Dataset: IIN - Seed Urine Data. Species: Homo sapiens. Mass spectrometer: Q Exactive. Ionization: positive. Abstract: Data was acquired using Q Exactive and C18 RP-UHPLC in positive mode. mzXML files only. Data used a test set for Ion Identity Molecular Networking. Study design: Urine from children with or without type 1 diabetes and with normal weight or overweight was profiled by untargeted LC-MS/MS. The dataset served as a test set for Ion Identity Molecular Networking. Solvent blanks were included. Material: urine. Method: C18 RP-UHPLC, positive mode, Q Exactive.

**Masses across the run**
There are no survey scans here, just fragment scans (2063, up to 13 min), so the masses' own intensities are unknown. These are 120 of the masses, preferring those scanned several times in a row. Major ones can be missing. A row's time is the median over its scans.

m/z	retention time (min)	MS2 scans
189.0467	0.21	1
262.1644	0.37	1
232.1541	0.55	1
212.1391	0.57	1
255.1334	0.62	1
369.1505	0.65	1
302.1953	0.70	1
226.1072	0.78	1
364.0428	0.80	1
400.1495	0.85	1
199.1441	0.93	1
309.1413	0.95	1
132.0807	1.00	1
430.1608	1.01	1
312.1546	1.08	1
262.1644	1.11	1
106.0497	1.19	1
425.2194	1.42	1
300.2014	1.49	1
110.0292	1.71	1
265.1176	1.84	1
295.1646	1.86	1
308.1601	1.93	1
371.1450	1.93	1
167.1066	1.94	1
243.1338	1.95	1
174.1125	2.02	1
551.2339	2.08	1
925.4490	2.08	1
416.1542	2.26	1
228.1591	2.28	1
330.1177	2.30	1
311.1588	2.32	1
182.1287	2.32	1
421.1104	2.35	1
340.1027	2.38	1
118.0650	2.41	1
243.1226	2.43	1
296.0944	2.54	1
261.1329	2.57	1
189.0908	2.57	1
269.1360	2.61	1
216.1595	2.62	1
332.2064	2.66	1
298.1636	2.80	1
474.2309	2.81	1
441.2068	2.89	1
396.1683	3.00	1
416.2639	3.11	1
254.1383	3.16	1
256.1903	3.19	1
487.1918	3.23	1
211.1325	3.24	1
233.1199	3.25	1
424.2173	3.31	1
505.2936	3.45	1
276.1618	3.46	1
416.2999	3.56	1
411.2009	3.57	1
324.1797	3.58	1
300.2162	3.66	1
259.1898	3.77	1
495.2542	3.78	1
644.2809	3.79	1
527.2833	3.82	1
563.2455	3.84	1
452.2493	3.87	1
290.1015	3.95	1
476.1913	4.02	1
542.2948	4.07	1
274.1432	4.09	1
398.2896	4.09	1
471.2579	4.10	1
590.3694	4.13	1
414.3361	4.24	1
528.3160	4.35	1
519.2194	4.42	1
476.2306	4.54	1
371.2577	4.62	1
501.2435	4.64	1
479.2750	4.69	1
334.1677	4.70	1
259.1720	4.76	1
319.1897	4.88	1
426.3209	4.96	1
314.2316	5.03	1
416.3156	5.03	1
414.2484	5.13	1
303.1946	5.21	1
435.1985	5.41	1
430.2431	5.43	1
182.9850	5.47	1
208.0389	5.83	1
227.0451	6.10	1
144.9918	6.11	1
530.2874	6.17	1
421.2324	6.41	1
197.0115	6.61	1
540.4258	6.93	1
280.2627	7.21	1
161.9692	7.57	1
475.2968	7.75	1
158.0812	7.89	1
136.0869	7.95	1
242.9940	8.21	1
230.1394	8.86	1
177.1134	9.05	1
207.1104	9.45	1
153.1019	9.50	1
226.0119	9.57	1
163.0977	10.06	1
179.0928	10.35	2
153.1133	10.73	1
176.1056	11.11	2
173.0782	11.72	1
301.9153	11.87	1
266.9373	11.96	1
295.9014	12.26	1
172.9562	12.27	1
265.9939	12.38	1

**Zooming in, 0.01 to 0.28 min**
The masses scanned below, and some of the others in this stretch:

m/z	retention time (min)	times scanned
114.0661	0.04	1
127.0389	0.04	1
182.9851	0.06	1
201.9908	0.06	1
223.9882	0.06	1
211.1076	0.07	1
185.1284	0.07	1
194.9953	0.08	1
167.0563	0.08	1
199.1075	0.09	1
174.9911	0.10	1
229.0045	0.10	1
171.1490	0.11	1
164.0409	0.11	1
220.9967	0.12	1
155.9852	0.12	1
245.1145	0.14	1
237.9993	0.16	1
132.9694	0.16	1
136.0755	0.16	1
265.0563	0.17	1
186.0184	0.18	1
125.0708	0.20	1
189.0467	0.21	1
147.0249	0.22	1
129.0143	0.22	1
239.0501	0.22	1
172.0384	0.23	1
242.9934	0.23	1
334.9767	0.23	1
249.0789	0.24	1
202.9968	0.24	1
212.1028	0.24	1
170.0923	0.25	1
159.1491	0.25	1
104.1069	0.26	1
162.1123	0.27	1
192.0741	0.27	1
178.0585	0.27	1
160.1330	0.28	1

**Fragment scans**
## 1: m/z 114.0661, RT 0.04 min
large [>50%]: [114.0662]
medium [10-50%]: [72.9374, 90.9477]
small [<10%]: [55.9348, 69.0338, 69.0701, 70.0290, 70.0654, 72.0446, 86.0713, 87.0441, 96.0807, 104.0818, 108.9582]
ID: Composition C4H8N3O+; not identified further. A better scan would help confirm this.

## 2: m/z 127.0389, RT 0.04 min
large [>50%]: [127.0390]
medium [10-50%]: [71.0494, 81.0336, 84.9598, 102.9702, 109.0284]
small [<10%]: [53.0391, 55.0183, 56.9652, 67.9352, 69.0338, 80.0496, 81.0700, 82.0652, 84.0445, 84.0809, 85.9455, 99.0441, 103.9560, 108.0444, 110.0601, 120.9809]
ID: Composition C6H7O3+; not identified further. A better scan would help confirm this.

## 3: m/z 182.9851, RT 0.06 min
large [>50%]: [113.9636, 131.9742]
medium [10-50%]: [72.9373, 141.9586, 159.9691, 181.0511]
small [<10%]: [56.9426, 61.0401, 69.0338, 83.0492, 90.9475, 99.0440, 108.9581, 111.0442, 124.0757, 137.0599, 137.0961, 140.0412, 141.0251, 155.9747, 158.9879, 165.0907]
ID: Likely inorganic or metal-containing ion.

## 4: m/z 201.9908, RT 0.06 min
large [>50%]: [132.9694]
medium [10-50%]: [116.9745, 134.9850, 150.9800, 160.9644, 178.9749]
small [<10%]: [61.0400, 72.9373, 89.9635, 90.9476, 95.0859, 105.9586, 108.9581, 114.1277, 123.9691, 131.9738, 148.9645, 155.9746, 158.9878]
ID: Likely inorganic or metal-containing ion.

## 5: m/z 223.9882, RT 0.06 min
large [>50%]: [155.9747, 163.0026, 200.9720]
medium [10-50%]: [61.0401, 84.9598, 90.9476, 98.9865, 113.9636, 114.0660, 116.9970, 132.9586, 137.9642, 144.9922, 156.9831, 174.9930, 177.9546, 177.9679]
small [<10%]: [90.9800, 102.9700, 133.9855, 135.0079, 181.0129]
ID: Likely inorganic or metal-containing ion. A better scan would help confirm this.

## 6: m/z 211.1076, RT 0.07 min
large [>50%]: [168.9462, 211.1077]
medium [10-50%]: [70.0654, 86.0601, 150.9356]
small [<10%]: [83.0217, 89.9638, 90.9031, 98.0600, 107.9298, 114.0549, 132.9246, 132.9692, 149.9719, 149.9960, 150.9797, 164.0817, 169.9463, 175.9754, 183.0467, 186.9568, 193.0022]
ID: Assigned ions: 114.0549 C5H8NO2+, 86.0601 C4H8NO+, 70.0654 C4H8N+. Likely formula C10H14N2O3 ([M+H]+, ion C10H15N2O3+).

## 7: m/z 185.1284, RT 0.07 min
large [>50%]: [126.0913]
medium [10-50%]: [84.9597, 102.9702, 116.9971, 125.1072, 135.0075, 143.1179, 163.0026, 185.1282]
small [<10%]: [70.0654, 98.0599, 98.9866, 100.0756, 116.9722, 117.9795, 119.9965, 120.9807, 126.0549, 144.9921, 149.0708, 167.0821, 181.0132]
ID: Assigned product ions: 143.1179 C7H15N2O+, 126.0913 C7H12NO+, 125.1072 C7H13N2+, 98.0599 C5H8NO+. Likely formula C9H16N2O2 ([M+H]+, ion C9H17N2O2+).
Structure candidates for C9H16N2O2 [M+H]+, most likely first: N-[3-(2-oxopyrrolidin-1-yl)propyl]acetamide, CC(=O)NCCCN1CCCC1=O, p=46% | other, p=54%

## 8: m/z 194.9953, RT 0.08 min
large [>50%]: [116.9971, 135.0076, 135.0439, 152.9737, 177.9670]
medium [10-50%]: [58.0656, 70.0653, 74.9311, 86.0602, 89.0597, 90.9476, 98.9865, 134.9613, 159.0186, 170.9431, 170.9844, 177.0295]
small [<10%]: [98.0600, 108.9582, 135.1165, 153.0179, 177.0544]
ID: Reads as calcium adduct ion (CaC2H8N4O2Cl+).

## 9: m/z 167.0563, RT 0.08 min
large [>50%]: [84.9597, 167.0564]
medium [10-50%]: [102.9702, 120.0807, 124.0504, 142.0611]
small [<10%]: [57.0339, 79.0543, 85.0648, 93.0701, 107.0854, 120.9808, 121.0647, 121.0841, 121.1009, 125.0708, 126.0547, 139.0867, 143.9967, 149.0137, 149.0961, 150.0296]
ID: Peaks explained: 150.0296 C6H4N3O2+, 124.0504 C5H6N3O+, 57.0339 C3H5O+. Likely formula C6H6N4O2 ([M+H]+, ion C6H7N4O2+).

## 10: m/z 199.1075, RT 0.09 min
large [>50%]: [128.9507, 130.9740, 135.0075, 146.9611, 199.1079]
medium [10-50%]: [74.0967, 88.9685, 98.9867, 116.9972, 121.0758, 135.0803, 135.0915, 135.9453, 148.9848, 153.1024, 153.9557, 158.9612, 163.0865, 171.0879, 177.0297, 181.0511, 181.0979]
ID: Composition C9H15N2O3+; not identified further. A better scan would help confirm this. Much of the strong signal is not assigned to this ion.

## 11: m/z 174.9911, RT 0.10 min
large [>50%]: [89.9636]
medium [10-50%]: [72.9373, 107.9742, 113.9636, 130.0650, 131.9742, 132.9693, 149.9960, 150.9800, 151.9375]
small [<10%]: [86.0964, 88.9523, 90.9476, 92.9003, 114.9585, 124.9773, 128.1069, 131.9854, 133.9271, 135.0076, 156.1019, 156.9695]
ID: Likely inorganic or metal-containing ion.

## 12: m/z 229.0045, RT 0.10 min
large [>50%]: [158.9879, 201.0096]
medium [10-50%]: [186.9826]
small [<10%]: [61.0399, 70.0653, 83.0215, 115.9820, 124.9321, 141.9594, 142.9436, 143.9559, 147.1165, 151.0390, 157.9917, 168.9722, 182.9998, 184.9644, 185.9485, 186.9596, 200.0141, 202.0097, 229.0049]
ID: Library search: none. No formula scored well. Mass differences fit CO to 201.0096.

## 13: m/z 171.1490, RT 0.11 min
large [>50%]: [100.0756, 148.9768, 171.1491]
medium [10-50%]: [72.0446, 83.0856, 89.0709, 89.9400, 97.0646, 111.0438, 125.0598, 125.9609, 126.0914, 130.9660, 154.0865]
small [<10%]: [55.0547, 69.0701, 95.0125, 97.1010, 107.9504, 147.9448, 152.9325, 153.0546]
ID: Assigned ions: 100.0756 C5H10NO+, 89.0709 C3H9N2O+. Likely formula C9H18N2O ([M+H]+, ion C9H19N2O+).

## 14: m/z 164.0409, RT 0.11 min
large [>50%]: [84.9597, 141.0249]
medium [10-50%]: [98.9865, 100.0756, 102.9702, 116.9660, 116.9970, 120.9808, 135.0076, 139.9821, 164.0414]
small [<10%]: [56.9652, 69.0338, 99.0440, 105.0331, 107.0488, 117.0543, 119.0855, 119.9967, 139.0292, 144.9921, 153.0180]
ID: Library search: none. No formula scored well.

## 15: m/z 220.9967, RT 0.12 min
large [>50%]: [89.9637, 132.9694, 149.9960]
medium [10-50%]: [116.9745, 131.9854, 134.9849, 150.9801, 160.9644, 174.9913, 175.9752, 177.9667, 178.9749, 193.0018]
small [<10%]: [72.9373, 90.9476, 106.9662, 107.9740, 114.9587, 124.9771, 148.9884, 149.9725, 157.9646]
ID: Likely inorganic or metal-containing ion.

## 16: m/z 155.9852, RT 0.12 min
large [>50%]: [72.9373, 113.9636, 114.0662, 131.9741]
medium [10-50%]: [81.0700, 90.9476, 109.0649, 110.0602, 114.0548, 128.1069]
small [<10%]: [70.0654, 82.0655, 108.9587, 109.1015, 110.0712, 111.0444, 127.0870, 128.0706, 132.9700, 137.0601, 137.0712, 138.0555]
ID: Reads as iron adduct ion (FeC3H6N3O+).

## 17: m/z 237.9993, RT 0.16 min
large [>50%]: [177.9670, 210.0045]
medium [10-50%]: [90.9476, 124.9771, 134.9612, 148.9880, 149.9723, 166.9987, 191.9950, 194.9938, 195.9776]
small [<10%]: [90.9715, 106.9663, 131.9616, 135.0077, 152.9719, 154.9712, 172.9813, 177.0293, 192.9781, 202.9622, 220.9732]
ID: Likely inorganic or metal-containing ion.

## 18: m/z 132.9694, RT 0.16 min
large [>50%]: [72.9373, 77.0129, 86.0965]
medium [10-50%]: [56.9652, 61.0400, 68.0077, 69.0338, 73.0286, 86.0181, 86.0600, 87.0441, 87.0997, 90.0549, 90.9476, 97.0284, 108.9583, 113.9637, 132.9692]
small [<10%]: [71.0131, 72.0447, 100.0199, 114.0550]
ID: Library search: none. No formula scored well.

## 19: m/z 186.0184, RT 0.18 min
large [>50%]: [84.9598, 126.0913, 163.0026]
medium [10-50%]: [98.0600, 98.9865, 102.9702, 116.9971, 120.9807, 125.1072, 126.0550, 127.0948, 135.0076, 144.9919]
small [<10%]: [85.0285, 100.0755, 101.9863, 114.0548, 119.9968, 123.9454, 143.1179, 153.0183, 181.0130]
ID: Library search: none. No formula scored well.

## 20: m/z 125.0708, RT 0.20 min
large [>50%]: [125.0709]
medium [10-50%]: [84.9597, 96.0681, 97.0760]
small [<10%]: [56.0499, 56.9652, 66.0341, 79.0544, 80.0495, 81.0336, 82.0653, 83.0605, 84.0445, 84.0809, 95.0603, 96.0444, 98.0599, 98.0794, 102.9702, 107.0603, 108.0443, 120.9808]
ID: Assigned ions: 108.0443 C6H6NO+, 97.0760 C5H9N2+. Likely formula C6H8N2O ([M+H]+, ion C6H9N2O+).

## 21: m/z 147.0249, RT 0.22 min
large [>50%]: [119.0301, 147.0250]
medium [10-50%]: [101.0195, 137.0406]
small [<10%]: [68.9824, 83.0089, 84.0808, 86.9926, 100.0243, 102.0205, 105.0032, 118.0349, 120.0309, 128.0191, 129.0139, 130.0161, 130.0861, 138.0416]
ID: Reads as magnesium adduct ion (MgC2H7N2O4+).

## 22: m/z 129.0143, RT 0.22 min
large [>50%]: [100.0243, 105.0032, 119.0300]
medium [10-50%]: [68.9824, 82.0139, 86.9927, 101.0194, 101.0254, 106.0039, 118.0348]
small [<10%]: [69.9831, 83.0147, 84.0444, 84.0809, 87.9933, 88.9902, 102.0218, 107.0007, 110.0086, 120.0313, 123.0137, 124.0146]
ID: Reads as magnesium adduct ion (MgC2H5N2O3+).

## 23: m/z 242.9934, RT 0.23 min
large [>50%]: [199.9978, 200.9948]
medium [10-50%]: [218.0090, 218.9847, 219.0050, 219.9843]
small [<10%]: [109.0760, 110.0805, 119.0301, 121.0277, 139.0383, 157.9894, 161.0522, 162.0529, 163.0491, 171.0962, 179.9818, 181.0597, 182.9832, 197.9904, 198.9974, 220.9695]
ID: Likely inorganic or metal-containing ion. A better scan would help confirm this.

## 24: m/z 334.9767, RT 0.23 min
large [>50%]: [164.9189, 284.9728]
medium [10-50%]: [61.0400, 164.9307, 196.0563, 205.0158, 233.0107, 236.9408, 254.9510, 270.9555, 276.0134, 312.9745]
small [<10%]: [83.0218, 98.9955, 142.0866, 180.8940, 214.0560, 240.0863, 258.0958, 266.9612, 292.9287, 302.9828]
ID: Likely inorganic or metal-containing ion.

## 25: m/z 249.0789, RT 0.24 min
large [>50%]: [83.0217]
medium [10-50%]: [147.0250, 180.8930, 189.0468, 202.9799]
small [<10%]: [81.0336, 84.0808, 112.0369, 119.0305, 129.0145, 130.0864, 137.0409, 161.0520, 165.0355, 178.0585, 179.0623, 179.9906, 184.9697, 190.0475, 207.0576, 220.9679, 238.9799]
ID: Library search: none. No formula scored well. Low-mass fragments fit 84.0808 C5H10N+.

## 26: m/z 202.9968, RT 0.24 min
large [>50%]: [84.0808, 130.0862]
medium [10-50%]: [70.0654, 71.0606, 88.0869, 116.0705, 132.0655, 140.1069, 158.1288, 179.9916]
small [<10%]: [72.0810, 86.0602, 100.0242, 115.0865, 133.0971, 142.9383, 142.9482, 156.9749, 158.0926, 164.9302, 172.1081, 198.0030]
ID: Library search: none. No formula scored well.

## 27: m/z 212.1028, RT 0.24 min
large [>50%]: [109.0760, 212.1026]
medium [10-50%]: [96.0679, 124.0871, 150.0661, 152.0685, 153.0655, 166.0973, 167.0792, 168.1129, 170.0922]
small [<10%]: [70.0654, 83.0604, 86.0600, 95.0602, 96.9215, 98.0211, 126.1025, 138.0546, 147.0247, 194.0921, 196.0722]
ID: Fragments: 170.0922 C7H12N3O2+, 168.1129 C8H14N3O+, 166.0973 C8H12N3O+, 153.0655 C7H9N2O2+, 124.0871 C6H10N3+, 109.0760 C6H9N2+. Tentatively N-Acetyl-3-methylhistidine, CC(=O)NC(Cc1cncn1C)C(=O)O (C9H13N3O3, [M+H]+).
Structure candidates for C9H13N3O3 [M+H]+, most likely first: N-Acetyl-3-methylhistidine, CC(=O)NC(Cc1cncn1C)C(=O)O, p=67% | N-Acetyl-1-methyl-histidine, CC(=O)NC(Cc1cn(C)cn1)C(=O)O, p=7% | other, p=26%

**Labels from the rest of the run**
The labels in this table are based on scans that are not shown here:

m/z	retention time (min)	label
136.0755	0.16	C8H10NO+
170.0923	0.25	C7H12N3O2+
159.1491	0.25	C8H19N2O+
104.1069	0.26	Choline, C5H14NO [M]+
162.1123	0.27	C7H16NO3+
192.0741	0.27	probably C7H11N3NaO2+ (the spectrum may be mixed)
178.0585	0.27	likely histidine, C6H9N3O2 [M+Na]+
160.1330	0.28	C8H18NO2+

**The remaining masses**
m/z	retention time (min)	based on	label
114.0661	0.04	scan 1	probably C4H8N3O+
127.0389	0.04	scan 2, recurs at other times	probably C6H7O3+ (perhaps background, or a peak's tail)
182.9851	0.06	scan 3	probably an inorganic or metal-containing ion
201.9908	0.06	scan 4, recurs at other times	probably an inorganic or metal-containing ion (perhaps background, or a peak's tail)
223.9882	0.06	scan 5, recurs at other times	probably an inorganic or metal-containing ion (perhaps background, or a peak's tail)
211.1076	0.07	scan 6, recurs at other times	probably C10H14N2O3 [M+H]+ (perhaps background, or a peak's tail)
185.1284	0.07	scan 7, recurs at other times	probably C9H16N2O2 [M+H]+ (perhaps background, or a peak's tail)
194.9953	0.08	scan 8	probably a calcium adduct ion
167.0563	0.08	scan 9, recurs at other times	probably C6H6N4O2 [M+H]+ (perhaps background, or a peak's tail)
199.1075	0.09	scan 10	probably C9H15N2O3+ (the spectrum may be mixed)
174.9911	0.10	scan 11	probably an inorganic or metal-containing ion
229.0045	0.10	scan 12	unknown
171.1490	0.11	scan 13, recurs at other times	probably C9H18N2O [M+H]+ (perhaps background, or a peak's tail)
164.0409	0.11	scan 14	unknown
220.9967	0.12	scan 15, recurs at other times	probably an inorganic or metal-containing ion (perhaps background, or a peak's tail)
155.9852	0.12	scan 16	probably an iron adduct ion
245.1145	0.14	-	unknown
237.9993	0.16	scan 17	probably an inorganic or metal-containing ion
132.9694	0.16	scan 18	unknown
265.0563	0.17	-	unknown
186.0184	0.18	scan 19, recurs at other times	unknown (perhaps background, or a peak's tail)
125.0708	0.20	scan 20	probably C6H8N2O [M+H]+
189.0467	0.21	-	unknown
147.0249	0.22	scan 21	probably a magnesium adduct ion
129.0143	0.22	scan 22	probably a magnesium adduct ion
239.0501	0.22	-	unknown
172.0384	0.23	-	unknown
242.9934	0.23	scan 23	probably an inorganic or metal-containing ion
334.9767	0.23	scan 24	probably an inorganic or metal-containing ion
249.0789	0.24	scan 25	unknown
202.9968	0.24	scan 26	unknown
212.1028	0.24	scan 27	tentatively N-Acetyl-3-methylhistidine, C9H13N3O3 [M+H]+